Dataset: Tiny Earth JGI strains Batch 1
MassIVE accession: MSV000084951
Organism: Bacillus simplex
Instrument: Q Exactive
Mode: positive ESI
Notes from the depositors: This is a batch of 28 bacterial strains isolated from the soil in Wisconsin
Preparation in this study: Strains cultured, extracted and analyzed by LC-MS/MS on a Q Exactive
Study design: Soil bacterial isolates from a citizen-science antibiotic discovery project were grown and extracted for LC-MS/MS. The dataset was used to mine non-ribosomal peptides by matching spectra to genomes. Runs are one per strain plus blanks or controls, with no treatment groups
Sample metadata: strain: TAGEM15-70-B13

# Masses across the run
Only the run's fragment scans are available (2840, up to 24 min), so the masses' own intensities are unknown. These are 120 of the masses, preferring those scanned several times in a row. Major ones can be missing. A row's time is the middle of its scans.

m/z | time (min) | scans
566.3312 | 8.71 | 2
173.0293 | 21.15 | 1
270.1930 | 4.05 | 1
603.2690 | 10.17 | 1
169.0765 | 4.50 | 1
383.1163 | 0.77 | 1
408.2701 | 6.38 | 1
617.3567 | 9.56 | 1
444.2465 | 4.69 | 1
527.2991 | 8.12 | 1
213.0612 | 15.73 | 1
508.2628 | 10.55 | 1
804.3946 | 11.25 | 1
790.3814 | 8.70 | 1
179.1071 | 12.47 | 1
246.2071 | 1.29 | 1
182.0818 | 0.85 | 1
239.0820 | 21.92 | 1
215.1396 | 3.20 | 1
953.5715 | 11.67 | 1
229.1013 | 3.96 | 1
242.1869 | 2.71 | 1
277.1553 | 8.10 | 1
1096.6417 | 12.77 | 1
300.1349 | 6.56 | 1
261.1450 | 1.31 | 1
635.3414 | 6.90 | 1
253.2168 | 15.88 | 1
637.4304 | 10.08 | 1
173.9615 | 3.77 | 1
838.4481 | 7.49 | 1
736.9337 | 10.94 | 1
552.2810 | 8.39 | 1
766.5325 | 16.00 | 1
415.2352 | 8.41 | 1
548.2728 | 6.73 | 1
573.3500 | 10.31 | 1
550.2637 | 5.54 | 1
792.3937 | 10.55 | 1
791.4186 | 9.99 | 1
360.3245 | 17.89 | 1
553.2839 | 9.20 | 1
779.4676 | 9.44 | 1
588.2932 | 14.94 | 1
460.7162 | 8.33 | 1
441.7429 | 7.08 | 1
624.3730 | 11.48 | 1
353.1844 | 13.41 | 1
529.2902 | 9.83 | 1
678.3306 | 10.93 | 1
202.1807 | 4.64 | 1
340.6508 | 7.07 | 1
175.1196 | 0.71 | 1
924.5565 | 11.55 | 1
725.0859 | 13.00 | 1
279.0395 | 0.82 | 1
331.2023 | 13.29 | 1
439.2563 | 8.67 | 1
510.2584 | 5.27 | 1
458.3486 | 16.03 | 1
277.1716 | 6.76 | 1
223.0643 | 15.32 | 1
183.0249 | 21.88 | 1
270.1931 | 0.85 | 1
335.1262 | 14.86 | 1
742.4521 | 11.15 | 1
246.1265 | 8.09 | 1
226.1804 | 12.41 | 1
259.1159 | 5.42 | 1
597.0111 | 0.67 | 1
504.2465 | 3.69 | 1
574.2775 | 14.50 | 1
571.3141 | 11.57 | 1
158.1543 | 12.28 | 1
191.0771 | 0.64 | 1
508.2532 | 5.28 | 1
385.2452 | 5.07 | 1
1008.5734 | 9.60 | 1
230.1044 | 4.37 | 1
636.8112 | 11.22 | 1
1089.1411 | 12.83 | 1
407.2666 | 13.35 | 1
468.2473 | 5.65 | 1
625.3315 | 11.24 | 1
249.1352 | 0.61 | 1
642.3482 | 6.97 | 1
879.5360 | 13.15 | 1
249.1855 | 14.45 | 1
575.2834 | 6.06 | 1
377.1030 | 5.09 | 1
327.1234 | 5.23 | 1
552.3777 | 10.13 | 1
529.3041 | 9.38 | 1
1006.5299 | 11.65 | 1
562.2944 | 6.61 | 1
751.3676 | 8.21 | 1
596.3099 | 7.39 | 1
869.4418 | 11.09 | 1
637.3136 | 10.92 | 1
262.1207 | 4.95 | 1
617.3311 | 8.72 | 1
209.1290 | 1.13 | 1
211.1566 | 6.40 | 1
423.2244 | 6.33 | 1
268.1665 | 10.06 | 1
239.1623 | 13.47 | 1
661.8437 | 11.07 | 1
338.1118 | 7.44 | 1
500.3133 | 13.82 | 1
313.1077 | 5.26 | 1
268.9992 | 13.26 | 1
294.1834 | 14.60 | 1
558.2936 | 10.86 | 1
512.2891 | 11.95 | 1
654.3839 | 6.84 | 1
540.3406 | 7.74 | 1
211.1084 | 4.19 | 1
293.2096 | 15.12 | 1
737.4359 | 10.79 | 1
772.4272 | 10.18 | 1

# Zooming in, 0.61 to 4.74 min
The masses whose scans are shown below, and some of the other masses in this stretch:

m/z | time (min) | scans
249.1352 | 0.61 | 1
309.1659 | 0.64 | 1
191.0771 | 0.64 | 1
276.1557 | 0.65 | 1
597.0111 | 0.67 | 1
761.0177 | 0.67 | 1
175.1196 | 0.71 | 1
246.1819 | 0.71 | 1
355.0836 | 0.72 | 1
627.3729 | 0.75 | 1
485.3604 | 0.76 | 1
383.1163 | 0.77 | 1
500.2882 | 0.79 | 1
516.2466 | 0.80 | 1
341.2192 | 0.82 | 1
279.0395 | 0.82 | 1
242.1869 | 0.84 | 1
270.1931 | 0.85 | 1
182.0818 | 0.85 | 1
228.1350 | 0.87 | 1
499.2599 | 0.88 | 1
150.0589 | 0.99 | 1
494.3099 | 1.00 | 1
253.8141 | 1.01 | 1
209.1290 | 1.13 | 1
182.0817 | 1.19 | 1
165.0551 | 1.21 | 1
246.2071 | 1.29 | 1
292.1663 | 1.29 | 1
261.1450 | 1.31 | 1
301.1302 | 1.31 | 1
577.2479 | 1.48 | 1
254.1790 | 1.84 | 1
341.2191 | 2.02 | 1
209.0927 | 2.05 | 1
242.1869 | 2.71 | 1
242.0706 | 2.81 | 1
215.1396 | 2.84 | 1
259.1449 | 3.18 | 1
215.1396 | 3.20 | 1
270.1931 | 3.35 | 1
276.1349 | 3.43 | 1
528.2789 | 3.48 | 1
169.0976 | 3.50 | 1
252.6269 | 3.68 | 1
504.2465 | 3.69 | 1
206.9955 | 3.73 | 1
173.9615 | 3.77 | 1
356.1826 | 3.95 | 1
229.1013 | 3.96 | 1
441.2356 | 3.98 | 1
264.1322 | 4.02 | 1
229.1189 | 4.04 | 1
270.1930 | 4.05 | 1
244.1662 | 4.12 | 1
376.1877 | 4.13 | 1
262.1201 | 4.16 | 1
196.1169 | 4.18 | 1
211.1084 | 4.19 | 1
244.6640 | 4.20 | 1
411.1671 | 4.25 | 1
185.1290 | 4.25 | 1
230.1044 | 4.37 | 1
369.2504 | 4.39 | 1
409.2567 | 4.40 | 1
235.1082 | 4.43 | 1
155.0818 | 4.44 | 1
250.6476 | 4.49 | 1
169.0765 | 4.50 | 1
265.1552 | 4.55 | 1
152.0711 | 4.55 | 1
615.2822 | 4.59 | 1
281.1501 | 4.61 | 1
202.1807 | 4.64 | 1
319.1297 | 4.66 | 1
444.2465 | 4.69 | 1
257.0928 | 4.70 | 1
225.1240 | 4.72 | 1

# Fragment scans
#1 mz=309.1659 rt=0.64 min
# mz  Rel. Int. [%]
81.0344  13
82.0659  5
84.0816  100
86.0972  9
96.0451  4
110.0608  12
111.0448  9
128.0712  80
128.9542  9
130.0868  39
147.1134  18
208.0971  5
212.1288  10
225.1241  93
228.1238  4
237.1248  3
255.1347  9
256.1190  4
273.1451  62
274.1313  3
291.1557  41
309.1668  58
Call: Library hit: fructosyl-lysine; C12H24N2O7; [M+H]+; C(CCNCC(=O)C(O)C(O)C(O)CO)CC(N)C(=O)O.
Peaks: 81.0344 C5H5O+; 82.0659 C5H8N+; 84.0816 C5H10N+; 86.0972 C5H12N+; 96.0451 C5H6NO+; 110.0608 C6H8NO+; 111.0448 C6H7O2+; 128.0712 C6H10NO2+ loss of C6H15NO5; 130.0868 C6H12NO2+ (*CCCCC(N)C(=O)O); 147.1134 C6H15N2O2+ (*NCCCCC(N)C(=O)O); 212.1288 C11H18NO3+; 225.1241 C11H17N2O3+; 237.1248 C12H17N2O3+; 255.1347 C12H19N2O4+ loss of 3 H2O; 256.1190 C12H18NO5+ loss of 2 H2O + NH3; 273.1451 C12H21N2O5+ loss of 2 H2O; 291.1557 C12H23N2O6+ loss of H2O; 309.1668 C12H25N2O7+ (precursor)

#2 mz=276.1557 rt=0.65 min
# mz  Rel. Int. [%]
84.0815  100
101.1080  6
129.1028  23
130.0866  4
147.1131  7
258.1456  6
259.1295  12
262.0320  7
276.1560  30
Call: Tentatively lysylglutamic acid, NCCCCC(N)C(=O)NC(CCC(=O)O)C(=O)O or a related isomer (C11H21N3O5, [M+H]+).
Peaks: 84.0815 C5H10N+ loss of C6H12N2O5; 101.1080 C5H13N2+ loss of C6H9NO5; 129.1028 C6H13N2O+ loss of C5H9NO4; 147.1131 C6H15N2O2+ loss of C5H7NO3; 258.1456 C11H20N3O4+ loss of H2O; 259.1295 C11H19N2O5+ loss of NH3; 276.1560 C11H22N3O5+ (precursor)

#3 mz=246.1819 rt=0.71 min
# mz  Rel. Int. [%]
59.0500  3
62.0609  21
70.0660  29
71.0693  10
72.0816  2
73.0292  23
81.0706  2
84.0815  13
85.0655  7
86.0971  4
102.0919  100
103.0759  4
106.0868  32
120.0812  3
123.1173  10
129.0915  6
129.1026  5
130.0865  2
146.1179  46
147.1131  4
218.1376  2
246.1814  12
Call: Likely formula C11H23N3O3 ([M+H]+, ion C11H24N3O3+). Likely class: Carboxylic acids and derivatives.
Peaks: 62.0609 C2H8NO+ loss of C9H16N2O2; 70.0660 C4H8N+ loss of C7H16N2O3; 73.0292 C3H5O2+ loss of C8H19N3O; 84.0815 C5H10N+ loss of C6H14N2O3; 85.0655 C5H9O+ loss of C6H15N3O2; 86.0971 C5H12N+ loss of C6H12N2O3; 102.0919 C5H12NO+ loss of C6H12N2O2; 106.0868 C4H12NO2+ loss of C7H12N2O; 123.1173 C9H15+ loss of C2H9N3O3; 129.0915 C7H13O2+ loss of C4H11N3O; 129.1026 C6H13N2O+ loss of C5H11NO2; 146.1179 C7H16NO2+ loss of C4H8N2O; 246.1814 C11H24N3O3+ (precursor)

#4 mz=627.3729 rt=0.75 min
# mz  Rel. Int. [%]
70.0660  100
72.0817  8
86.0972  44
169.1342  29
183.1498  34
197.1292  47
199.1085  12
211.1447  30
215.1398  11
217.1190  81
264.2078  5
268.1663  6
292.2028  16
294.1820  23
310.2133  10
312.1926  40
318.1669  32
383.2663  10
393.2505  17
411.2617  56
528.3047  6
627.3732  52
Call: Tentatively CCC(C)C(NC(=O)C1CCCN1C(=O)C(N)C(C)C)C(=O)NC(C(=O)N1CCCC1C(=O)NC(C(=O)O)C(C)O)C(C)O or a related isomer (C29H50N6O9, [M+H]+).
Peaks: 70.0660 C4H8N+; 72.0817 C4H10N+; 86.0972 C5H12N+; 169.1342 C9H17N2O+; 183.1498 C10H19N2O+; 197.1292 C10H17N2O2+; 199.1085 C9H15N2O3+; 211.1447 C11H19N2O2+; 215.1398 C10H19N2O3+; 217.1190 C9H17N2O4+; 264.2078 C15H26N3O+; 268.1663 C13H22N3O3+; 292.2028 C16H26N3O2+; 294.1820 C15H24N3O3+; 310.2133 C16H28N3O3+; 312.1926 C15H26N3O4+; 318.1669 C13H24N3O6+; 528.3047 C24H42N5O8+ loss of C5H9NO; 627.3732 C29H51N6O9+ (precursor)
Possible structures for C29H50N6O9 [M+H]+ (probability): CCC(C)C(NC(=O)C1CCCN1C(=O)C(N)C(C)C)C(=O)NC(C(=O)N1CCCC1C(=O)NC(C(=O)O)C(C)O)C(C)O 0.12; CC(C)CC(NC(=O)C1CCCN1C(=O)C(N)C(C)C)C(=O)NC(C(=O)N1CCCC1C(=O)NC(C(=O)O)C(C)O)C(C)O (in silico) 0.03; other 0.85

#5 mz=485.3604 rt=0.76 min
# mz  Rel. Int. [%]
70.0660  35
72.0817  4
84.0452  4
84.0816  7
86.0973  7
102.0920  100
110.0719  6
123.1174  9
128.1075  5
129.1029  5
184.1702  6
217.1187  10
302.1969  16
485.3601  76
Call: [M+H]+ of C26H48N2O6; best candidate, uncertain: CC1(C)CC(OC(=O)CCC(=O)OC2CC(C)(C)N(CCO)C(C)(C)C2)CC(C)(C)N1CCO.
Peaks: 70.0660 C4H8N+; 72.0817 C4H10N+; 84.0816 C5H10N+; 86.0973 C5H12N+; 102.0920 C5H12NO+; 123.1174 C9H15+; 128.1075 C7H14NO+; 129.1029 C6H13N2O+; 184.1702 C11H22NO+; 217.1187 C9H17N2O4+; 302.1969 C15H28NO5+ loss of C11H21NO; 485.3601 C26H49N2O6+ (precursor)
Possible structures for C26H48N2O6 [M+H]+ (probability): CC1(C)CC(OC(=O)CCC(=O)OC2CC(C)(C)N(CCO)C(C)(C)C2)CC(C)(C)N1CCO 0.69; CCON1C(C)(C)CC(OC(=O)CCC(=O)OC2CC(C)(C)N(OCC)C(C)(C)C2)CC1(C)C 0.04; other 0.27

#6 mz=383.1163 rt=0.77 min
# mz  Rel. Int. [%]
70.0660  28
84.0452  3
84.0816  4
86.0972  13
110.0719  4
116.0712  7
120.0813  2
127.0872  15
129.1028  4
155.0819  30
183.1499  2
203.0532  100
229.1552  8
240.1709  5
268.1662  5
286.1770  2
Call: Neutral losses: C6H12O6 to 203.0532. By mass alone: 155.0819 C7H11N2O2+, 127.0872 C6H11N2O+, 116.0712 C5H10NO2+, 86.0972 C5H12N+. Formula: undetermined. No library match.

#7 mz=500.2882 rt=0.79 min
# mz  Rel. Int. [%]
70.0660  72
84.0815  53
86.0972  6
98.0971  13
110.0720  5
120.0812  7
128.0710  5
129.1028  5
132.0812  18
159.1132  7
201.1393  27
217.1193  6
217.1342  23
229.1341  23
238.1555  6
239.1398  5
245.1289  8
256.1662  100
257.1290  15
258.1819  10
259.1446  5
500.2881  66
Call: Best ion formula, uncertain: C26H38N5O5+.
Peaks: 70.0660 C4H8N+; 84.0815 C5H10N+; 86.0972 C5H12N+; 98.0971 C6H12N+; 110.0720 C5H8N3+; 120.0812 C8H10N+; 128.0710 C6H10NO2+; 129.1028 C6H13N2O+; 132.0812 C9H10N+; 159.1132 C7H15N2O2+; 201.1393 C13H17N2+; 217.1193 C9H17N2O4+; 217.1342 C13H17N2O+; 229.1341 C14H17N2O+; 238.1555 C12H20N3O2+; 239.1398 C12H19N2O3+; 245.1289 C14H17N2O2+; 256.1662 C12H22N3O3+; 257.1290 C15H17N2O2+; 258.1819 C12H24N3O3+; 259.1446 C15H19N2O2+; 500.2881 C26H38N5O5+ (precursor)

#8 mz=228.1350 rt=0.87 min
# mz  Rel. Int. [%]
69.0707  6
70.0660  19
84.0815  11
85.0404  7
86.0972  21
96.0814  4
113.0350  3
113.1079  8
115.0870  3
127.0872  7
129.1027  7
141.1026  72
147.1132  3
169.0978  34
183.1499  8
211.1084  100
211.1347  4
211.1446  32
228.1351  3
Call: Likely formula C10H17N3O3 ([M+H]+, ion C10H18N3O3+). Likely class: Carboxylic acids and derivatives.
Peaks: 69.0707 C5H9+ loss of C5H9N3O3; 70.0660 C4H8N+ loss of C6H10N2O3; 84.0815 C5H10N+ loss of C5H8N2O3; 85.0404 C3H5N2O+ loss of C7H13NO2; 86.0972 C5H12N+ loss of C5H6N2O3; 113.1079 C6H13N2+ loss of C4H5NO3; 127.0872 C6H11N2O+ loss of C4H7NO2; 129.1027 C6H13N2O+ loss of C4H5NO2; 141.1026 C7H13N2O+ loss of C3H5NO2; 169.0978 C8H13N2O2+ loss of C2H5NO; 211.1084 C10H15N2O3+ loss of NH3; 228.1351 C10H18N3O3+ (precursor)
Possible structures for C10H17N3O3 [M+H]+ (probability): Cordycedipeptide A, CCC(C)C1NC(=O)C(CC(N)=O)NC1=O 0.08; CC(C)CC1NC(=O)C(CC(N)=O)NC1=O 0.06; other 0.86

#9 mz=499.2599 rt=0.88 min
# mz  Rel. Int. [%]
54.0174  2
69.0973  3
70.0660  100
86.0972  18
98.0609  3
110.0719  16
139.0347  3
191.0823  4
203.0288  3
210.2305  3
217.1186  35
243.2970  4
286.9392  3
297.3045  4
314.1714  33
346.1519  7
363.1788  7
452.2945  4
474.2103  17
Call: By mass alone: 110.0719 C5H8N3+, 86.0972 C5H12N+. Possible markers: 110.0719 (histidine immonium), 86.0972 (leucine or isoleucine immonium). Formula: undetermined. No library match.

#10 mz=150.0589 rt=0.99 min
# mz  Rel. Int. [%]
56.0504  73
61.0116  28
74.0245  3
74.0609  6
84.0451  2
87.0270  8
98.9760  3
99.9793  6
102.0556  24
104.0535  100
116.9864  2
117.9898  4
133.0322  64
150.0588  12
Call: Methionine, C5H11NO2S, [M+H]+, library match (level 2). SMILES CSCCC(N)C(=O)O.
Peaks: 56.0504 C3H6N+ loss of C2H6O2S; 61.0116 C2H5S+ loss of C3H7NO2; 74.0245 C2H4NO2+ loss of C3H8S; 74.0609 C3H8NO+ loss of C2H4OS; 84.0451 C4H6NO+; 87.0270 C4H7S+ loss of CH5NO2; 102.0556 C4H8NO2+ loss of CH4S; 104.0535 C4H10NS+ loss of CH2O2; 133.0322 C5H9O2S+ loss of NH3; 150.0588 C5H12NO2S+ (precursor)

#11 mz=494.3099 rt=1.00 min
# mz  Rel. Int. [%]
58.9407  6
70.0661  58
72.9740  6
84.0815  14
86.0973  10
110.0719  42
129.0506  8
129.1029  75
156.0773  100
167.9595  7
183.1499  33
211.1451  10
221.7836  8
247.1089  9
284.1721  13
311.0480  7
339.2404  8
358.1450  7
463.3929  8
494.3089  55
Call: Likely formula C23H39N7O5 ([M+H]+, ion C23H40N7O5+). Likely class: Polypeptides.
Peaks: 70.0661 C4H8N+; 84.0815 C5H10N+; 86.0973 C5H12N+; 110.0719 C5H8N3+; 129.1029 C6H13N2O+; 156.0773 C6H10N3O2+; 183.1499 C10H19N2O+; 211.1451 C11H19N2O2+; 247.1089 C13H15N2O3+; 284.1721 C12H22N5O3+; 339.2404 C17H31N4O3+ loss of C6H9N3O2; 494.3089 C23H40N7O5+ (precursor)

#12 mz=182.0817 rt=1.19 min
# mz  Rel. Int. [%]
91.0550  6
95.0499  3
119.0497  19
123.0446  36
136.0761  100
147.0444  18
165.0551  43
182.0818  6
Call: Tyrosine, C9H11NO3, [M+H]+, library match (level 2). SMILES NC(Cc1ccc(O)cc1)C(=O)O. Class: Organic acids and derivatives > Carboxylic acids and derivatives.
Peaks: 91.0550 C7H7+ loss of C2H5NO3; 95.0499 C6H7O+ loss of C3H5NO2; 119.0497 C8H7O+ loss of CH5NO2; 123.0446 C7H7O2+ loss of C2H5NO; 136.0761 C8H10NO+ loss of CH2O2; 147.0444 C9H7O2+ loss of H2O + NH3; 165.0551 C9H9O3+ loss of NH3; 182.0818 C9H12NO3+ (precursor)

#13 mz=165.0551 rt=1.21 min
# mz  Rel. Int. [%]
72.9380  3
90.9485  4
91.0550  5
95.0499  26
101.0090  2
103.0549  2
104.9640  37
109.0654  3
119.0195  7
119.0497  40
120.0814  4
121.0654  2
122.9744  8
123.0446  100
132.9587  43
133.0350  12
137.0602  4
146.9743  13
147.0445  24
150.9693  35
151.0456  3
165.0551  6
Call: Elutes with scan 12, and together they fit one molecule, C9H11NO3, as [M+H]+ there and [M+H-NH3]+ here. The ion is then C9H9O3+.
Peaks: 91.0550 C7H7+ loss of C2H2O3; 95.0499 C6H7O+ loss of C3H2O2; 119.0497 C8H7O+ loss of CH2O2; 123.0446 C7H7O2+ loss of C2H2O; 137.0602 C8H9O2+ loss of CO; 147.0445 C9H7O2+ loss of H2O; 165.0551 C9H9O3+ (precursor)

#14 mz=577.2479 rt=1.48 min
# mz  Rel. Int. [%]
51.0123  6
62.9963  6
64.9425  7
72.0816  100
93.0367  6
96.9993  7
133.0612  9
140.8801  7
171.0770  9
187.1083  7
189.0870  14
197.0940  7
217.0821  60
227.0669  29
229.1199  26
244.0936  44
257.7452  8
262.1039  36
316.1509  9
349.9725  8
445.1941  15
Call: Likely formula C22H36N6O12 ([M+H]+, ion C22H37N6O12+).
Peaks: 72.0816 C4H10N+; 133.0612 C4H9N2O3+; 171.0770 C7H11N2O3+; 187.1083 C8H15N2O3+; 189.0870 C7H13N2O4+; 217.0821 C8H13N2O5+; 227.0669 C9H11N2O5+; 244.0936 C9H14N3O5+; 262.1039 C9H16N3O6+; 316.1509 C13H22N3O6+; 445.1941 C18H29N4O9+ loss of C4H8N2O3
Possible structures for C22H36N6O12 [M+H]+ (probability): CC(C)C(NC(=O)C(CC(=O)O)NC(=O)C(N)C(C)O)C(=O)NC(CCC(=O)O)C(=O)NC(CC(N)=O)C(=O)O (in silico) 0.10; other 0.90

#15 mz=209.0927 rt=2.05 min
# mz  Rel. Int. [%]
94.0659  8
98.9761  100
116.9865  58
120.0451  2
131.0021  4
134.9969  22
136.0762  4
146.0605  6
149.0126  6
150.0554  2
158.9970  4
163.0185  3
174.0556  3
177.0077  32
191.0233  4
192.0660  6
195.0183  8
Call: Best ion formula, uncertain: C10H13N2O3+. Much of the strong signal is not assigned to this ion.

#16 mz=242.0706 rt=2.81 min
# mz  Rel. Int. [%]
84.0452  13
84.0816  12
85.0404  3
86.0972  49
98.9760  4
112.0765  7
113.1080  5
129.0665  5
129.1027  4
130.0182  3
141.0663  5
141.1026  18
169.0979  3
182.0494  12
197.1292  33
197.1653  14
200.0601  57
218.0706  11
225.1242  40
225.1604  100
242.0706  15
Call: Neutral losses: C2H2O to 200.0601, C2H4O2 to 182.0494. By mass alone: 141.1026 C7H13N2O+, 141.0663 C6H9N2O2+, 129.0665 C5H9N2O2+, 112.0765 C6H10NO+, 86.0972 C5H12N+, 84.0816 C5H10N+, 84.0452 C4H6NO+. Possible markers: 86.0972 (leucine or isoleucine immonium). Formula: undetermined. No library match.

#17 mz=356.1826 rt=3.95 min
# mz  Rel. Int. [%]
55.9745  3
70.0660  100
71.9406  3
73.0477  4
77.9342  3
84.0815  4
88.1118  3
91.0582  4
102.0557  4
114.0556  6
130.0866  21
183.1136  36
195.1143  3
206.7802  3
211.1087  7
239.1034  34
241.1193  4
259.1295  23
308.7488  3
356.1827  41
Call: Likely formula C16H25N3O6 ([M+H]+, ion C16H26N3O6+).
Peaks: 70.0660 C4H8N+; 114.0556 C5H8NO2+; 130.0866 C6H12NO2+; 183.1136 C9H15N2O2+ loss of C7H11NO4; 211.1087 C10H15N2O3+ loss of C6H11NO3; 239.1034 C11H15N2O4+ loss of C5H11NO2; 259.1295 C11H19N2O5+ loss of C5H7NO; 356.1827 C16H26N3O6+ (precursor)

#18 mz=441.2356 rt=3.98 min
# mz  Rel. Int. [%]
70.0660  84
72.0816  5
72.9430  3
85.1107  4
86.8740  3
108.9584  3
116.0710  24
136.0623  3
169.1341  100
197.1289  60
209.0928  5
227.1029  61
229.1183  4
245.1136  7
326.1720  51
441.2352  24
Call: Likely formula C20H32N4O7 ([M+H]+, ion C20H33N4O7+). Likely class: Polypeptides.
Peaks: 70.0660 C4H8N+; 72.0816 C4H10N+; 116.0710 C5H10NO2+; 169.1341 C9H17N2O+; 197.1289 C10H17N2O2+; 209.0928 C10H13N2O3+; 227.1029 C10H15N2O4+; 229.1183 C10H17N2O4+; 245.1136 C10H17N2O5+ loss of C10H16N2O2; 326.1720 C15H24N3O5+ loss of C5H9NO2; 441.2352 C20H33N4O7+ (precursor)
Possible structures for C20H32N4O7 [M+H]+ (probability): CC(C)C(NC(=O)C1CCCN1)C(=O)NC(CCC(=O)O)C(=O)N1CCCC1C(=O)O (in silico) 0.22; other 0.78

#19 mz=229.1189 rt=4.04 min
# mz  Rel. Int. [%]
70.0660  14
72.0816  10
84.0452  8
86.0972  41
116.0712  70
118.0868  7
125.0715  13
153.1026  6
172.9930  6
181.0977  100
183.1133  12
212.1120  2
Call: Likely formula C10H16N2O4 ([M+H]+, ion C10H17N2O4+). Likely class: Carboxylic acids and derivatives.
Peaks: 70.0660 C4H8N+ loss of C6H9NO4; 72.0816 C4H10N+ loss of C6H7NO4; 84.0452 C4H6NO+ loss of C6H11NO3; 86.0972 C5H12N+ loss of C5H5NO4; 116.0712 C5H10NO2+ loss of C5H7NO2; 118.0868 C5H12NO2+ loss of C5H5NO2; 125.0715 C6H9N2O+ loss of C4H8O3; 153.1026 C8H13N2O+ loss of C2H4O3; 181.0977 C9H13N2O2+ loss of CH4O2; 183.1133 C9H15N2O2+ loss of CH2O2

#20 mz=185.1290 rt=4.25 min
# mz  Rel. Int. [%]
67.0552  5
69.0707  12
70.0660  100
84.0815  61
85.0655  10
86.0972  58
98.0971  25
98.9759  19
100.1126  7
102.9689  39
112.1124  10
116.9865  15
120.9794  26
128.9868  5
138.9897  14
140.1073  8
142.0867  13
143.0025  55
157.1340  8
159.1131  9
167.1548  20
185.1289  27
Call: Composition C9H17N2O2+; not identified further.
Peaks: 67.0552 C5H7+ loss of C4H10N2O2; 69.0707 C5H9+ loss of C4H8N2O2; 70.0660 C4H8N+ loss of C5H9NO2; 84.0815 C5H10N+ loss of C4H7NO2; 85.0655 C5H9O+ loss of C4H8N2O; 86.0972 C5H12N+ loss of C4H5NO2; 98.0971 C6H12N+ loss of C3H5NO2; 100.1126 C6H14N+ loss of C3H3NO2; 112.1124 C7H14N+ loss of C2H3NO2; 140.1073 C8H14NO+ loss of CH3NO; 142.0867 C7H12NO2+ loss of C2H5N; 157.1340 C8H17N2O+ loss of CO; 159.1131 C7H15N2O2+ loss of C2H2; 185.1289 C9H17N2O2+ (precursor)

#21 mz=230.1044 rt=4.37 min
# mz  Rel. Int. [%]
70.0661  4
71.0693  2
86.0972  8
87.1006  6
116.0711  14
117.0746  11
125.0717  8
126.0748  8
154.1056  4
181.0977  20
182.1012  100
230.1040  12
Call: Composition C10H17N2O2S+; not identified further. The selected precursor is its M+1 isotope peak.

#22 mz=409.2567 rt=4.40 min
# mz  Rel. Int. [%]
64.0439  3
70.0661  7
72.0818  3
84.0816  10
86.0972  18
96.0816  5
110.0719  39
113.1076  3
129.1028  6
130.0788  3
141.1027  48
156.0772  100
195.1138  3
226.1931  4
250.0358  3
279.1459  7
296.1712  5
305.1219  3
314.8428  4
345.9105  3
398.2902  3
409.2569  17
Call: Best ion formula, uncertain: C19H33N6O4+.
Peaks: 70.0661 C4H8N+; 84.0816 C5H10N+; 86.0972 C5H12N+; 96.0816 C6H10N+; 110.0719 C5H8N3+; 129.1028 C6H13N2O+; 141.1027 C7H13N2O+; 156.0772 C6H10N3O2+; 279.1459 C13H19N4O3+ loss of C6H14N2O; 409.2569 C19H33N6O4+ (precursor)

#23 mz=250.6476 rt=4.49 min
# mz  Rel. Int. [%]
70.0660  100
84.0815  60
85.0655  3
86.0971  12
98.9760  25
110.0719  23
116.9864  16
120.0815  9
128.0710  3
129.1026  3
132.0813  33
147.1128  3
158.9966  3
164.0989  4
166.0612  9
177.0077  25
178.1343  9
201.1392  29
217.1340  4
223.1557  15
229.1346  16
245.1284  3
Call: Formula: undetermined. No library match.

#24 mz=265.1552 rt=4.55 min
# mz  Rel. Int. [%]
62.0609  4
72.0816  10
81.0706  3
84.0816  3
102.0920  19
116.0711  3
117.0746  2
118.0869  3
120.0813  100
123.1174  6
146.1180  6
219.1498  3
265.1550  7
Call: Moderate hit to Phenylalanylvaline, c1ccccc1CC(N)C(=O)NC(C(=O)O)C(C)C; C14H20N2O3 as [M+H]+. The formula is firmer than the structure. Belongs to Organic acids and derivatives / Carboxylic acids and derivatives.
Peaks: 72.0816 C4H10N+ loss of C10H11NO3; 118.0869 C5H12NO2+ loss of C9H9NO; 120.0813 C8H10N+ loss of C6H11NO3; 219.1498 C13H19N2O+ loss of CH2O2; 265.1550 C14H21N2O3+ (precursor)

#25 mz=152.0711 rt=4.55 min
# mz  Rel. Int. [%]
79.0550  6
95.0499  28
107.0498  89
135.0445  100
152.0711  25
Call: Composition C8H10NO2+; not identified further.
Peaks: 79.0550 C6H7+ loss of C2H3NO2; 95.0499 C6H7O+ loss of C2H3NO; 107.0498 C7H7O+ loss of CH3NO; 135.0445 C8H7O2+ loss of NH3; 152.0711 C8H10NO2+ (precursor)

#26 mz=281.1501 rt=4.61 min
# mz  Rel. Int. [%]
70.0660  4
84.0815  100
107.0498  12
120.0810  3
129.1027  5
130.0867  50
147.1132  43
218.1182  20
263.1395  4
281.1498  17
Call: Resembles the [M+H]+ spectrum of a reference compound (NCCCCC(NC(=O)Cc1ccccc1)C(=O)O, m/z 265.1547); the precursor differs by +O. That gives C14H20N2O4 ([M+H]+). Reads as an extra oxygen (hydroxylated or oxidized form). The scaffold is a hypothesis.
Peaks: 84.0815 C5H10N+ loss of C9H11NO4; 107.0498 C7H7O+ loss of C7H14N2O3; 129.1027 C6H13N2O+ loss of C8H8O3; 130.0867 C6H12NO2+ loss of C8H9NO2; 147.1132 C6H15N2O2+ loss of C8H6O2; 218.1182 C13H16NO2+ loss of CH5NO2; 263.1395 C14H19N2O3+ loss of H2O; 281.1498 C14H21N2O4+ (precursor)

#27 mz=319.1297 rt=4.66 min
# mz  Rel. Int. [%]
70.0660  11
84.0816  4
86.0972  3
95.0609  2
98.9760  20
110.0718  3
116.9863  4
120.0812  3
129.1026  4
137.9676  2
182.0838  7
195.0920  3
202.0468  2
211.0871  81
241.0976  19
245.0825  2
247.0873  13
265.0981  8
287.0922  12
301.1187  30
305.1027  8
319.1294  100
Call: Likely formula C16H18N2O5 ([M+H]+, ion C16H19N2O5+).
Peaks: 70.0660 C4H8N+; 84.0816 C5H10N+; 129.1026 C6H13N2O+ loss of C10H6O4; 211.0871 C13H11N2O+ loss of C3H8O4; 241.0976 C14H13N2O2+ loss of C2H6O3; 247.0873 C16H11N2O+; 265.0981 C16H13N2O2+ loss of 3 H2O; 301.1187 C16H17N2O4+ loss of H2O; 319.1294 C16H19N2O5+ (precursor)
Possible structures for C16H18N2O5 [M+H]+ (probability): 1-(1H-benzo[f]benzimidazol-2-yl)pentane-1,2,3,4,5-pentol, OCC(O)C(O)C(O)C(O)c1nc2cc3ccccc3cc2[nH]1 0.09; 1-(9H-pyrido[3,4-b]indol-1-yl)pentane-1,2,3,4,5-pentol, OCC(O)C(O)C(O)C(O)c1nccc2c1[nH]c1ccccc12 (in silico) 0.05; OCc1cc2c([nH]c3ccccc32)c(C(O)C(O)C(O)CO)n1 0.04; 1-(1H-perimidin-2-yl)pentane-1,2,3,4,5-pentol, OCC(O)C(O)C(O)C(O)C1=Nc2cccc3cccc(c23)N1 0.03; other 0.79

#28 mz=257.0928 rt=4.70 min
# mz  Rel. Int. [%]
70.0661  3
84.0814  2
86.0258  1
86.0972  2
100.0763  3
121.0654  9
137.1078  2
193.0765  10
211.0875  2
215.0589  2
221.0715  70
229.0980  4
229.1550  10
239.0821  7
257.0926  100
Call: Likely formula C14H12N2O3 ([M+H]+, ion C14H13N2O3+).
Peaks: 70.0661 C4H8N+ loss of C10H5NO3; 121.0654 C8H9O+ loss of C6H4N2O2; 193.0765 C13H9N2+ loss of CH2O2 + H2O; 221.0715 C14H9N2O+ loss of 2 H2O; 229.0980 C13H13N2O2+ loss of CO; 239.0821 C14H11N2O2+ loss of H2O; 257.0926 C14H13N2O3+ (precursor)

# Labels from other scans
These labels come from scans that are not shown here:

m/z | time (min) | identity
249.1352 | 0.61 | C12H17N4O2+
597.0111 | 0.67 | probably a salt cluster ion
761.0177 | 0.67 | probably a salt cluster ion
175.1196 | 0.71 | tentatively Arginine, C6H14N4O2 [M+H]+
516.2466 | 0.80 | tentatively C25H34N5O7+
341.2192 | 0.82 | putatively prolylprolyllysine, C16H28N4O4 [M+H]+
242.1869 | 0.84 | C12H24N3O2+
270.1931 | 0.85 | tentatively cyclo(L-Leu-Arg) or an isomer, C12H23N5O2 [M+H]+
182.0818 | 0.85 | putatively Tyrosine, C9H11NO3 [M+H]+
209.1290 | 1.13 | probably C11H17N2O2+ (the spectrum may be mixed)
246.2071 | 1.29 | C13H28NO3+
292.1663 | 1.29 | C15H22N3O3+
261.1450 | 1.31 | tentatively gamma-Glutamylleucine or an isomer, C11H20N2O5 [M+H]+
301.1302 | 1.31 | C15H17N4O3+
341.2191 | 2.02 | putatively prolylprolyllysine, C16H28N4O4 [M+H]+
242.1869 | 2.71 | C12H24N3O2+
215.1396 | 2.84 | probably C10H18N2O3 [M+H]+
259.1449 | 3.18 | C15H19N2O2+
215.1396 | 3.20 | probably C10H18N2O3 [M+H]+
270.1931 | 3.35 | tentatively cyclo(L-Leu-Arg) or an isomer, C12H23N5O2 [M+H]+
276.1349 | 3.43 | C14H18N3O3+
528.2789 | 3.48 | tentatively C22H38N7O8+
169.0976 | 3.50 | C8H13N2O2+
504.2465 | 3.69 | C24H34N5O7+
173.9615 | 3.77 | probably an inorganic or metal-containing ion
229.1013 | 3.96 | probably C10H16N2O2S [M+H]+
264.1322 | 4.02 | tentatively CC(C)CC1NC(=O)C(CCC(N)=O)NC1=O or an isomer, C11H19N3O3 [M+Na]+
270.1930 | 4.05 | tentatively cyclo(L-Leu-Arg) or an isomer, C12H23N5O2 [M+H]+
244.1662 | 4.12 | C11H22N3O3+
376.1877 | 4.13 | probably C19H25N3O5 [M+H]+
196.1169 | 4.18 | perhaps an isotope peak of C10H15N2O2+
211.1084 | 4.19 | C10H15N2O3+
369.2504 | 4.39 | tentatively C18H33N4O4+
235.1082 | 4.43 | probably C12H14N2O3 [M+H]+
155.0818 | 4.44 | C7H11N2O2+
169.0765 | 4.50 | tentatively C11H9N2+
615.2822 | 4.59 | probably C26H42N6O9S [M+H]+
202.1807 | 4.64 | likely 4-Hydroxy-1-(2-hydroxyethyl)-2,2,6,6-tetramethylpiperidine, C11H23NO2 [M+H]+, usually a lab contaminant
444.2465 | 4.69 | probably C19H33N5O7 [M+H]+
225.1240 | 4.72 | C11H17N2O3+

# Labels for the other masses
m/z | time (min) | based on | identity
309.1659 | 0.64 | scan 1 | putatively fructosyl-lysine, C12H24N2O7 [M+H]+
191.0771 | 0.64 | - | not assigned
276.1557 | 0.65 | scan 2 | tentatively lysylglutamic acid or an isomer, C11H21N3O5 [M+H]+
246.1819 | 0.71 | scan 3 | probably C11H23N3O3 [M+H]+
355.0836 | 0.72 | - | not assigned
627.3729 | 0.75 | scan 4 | tentatively CCC(C)C(NC(=O)C1CCCN1C(=O)C(N)C(C)C)C(=O)NC(C(=O)N1CCCC1C(=O)NC(C(=O)O)C(C)O)C(C)O or an isomer, C29H50N6O9 [M+H]+
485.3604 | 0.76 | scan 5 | tentatively CC1(C)CC(OC(=O)CCC(=O)OC2CC(C)(C)N(CCO)C(C)(C)C2)CC(C)(C)N1CCO, C26H48N2O6 [M+H]+, usually a lab contaminant
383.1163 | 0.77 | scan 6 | not assigned
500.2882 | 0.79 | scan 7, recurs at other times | tentatively C26H38N5O5+ (perhaps background, or a peak's tail)
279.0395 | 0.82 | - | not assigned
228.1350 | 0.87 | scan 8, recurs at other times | probably C10H17N3O3 [M+H]+ (perhaps background, or a peak's tail)
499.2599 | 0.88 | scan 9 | not assigned
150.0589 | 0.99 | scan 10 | putatively Methionine, C5H11NO2S [M+H]+
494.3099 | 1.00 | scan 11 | probably C23H39N7O5 [M+H]+
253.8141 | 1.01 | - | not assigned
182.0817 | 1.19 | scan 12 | putatively Tyrosine, C9H11NO3 [M+H]+
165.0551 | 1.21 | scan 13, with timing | probably [M+H-NH3]+ of the molecule that gives 182.0817 (putatively Tyrosine)
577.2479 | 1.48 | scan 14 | probably C22H36N6O12 [M+H]+
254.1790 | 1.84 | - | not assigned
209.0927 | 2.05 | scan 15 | tentatively C10H13N2O3+ (the spectrum may be mixed)
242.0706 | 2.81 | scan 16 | not assigned
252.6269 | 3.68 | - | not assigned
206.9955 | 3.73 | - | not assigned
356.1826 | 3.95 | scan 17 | probably C16H25N3O6 [M+H]+
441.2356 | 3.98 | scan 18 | probably C20H32N4O7 [M+H]+
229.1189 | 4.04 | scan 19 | probably C10H16N2O4 [M+H]+
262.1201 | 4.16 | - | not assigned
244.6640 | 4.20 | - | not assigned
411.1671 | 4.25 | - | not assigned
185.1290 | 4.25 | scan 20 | C9H17N2O2+
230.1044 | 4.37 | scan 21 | perhaps an isotope peak of C10H17N2O2S+
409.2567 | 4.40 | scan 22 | tentatively C19H33N6O4+
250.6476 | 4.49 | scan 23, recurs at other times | not assigned (perhaps background, or a peak's tail)
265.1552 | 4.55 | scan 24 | tentatively Phenylalanylvaline or an isomer, C14H20N2O3 [M+H]+
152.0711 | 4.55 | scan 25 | C8H10NO2+
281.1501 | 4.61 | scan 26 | probably C14H20N2O4 [M+H]+
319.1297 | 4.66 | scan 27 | probably C16H18N2O5 [M+H]+
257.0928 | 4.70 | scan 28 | probably C14H12N2O3 [M+H]+

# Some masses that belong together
- At 1.19 min, 2 masses probably come from one molecule, putatively Tyrosine (C9H11NO3): 182.0817 [M+H]+ and 165.0551 [M+H-NH3]+.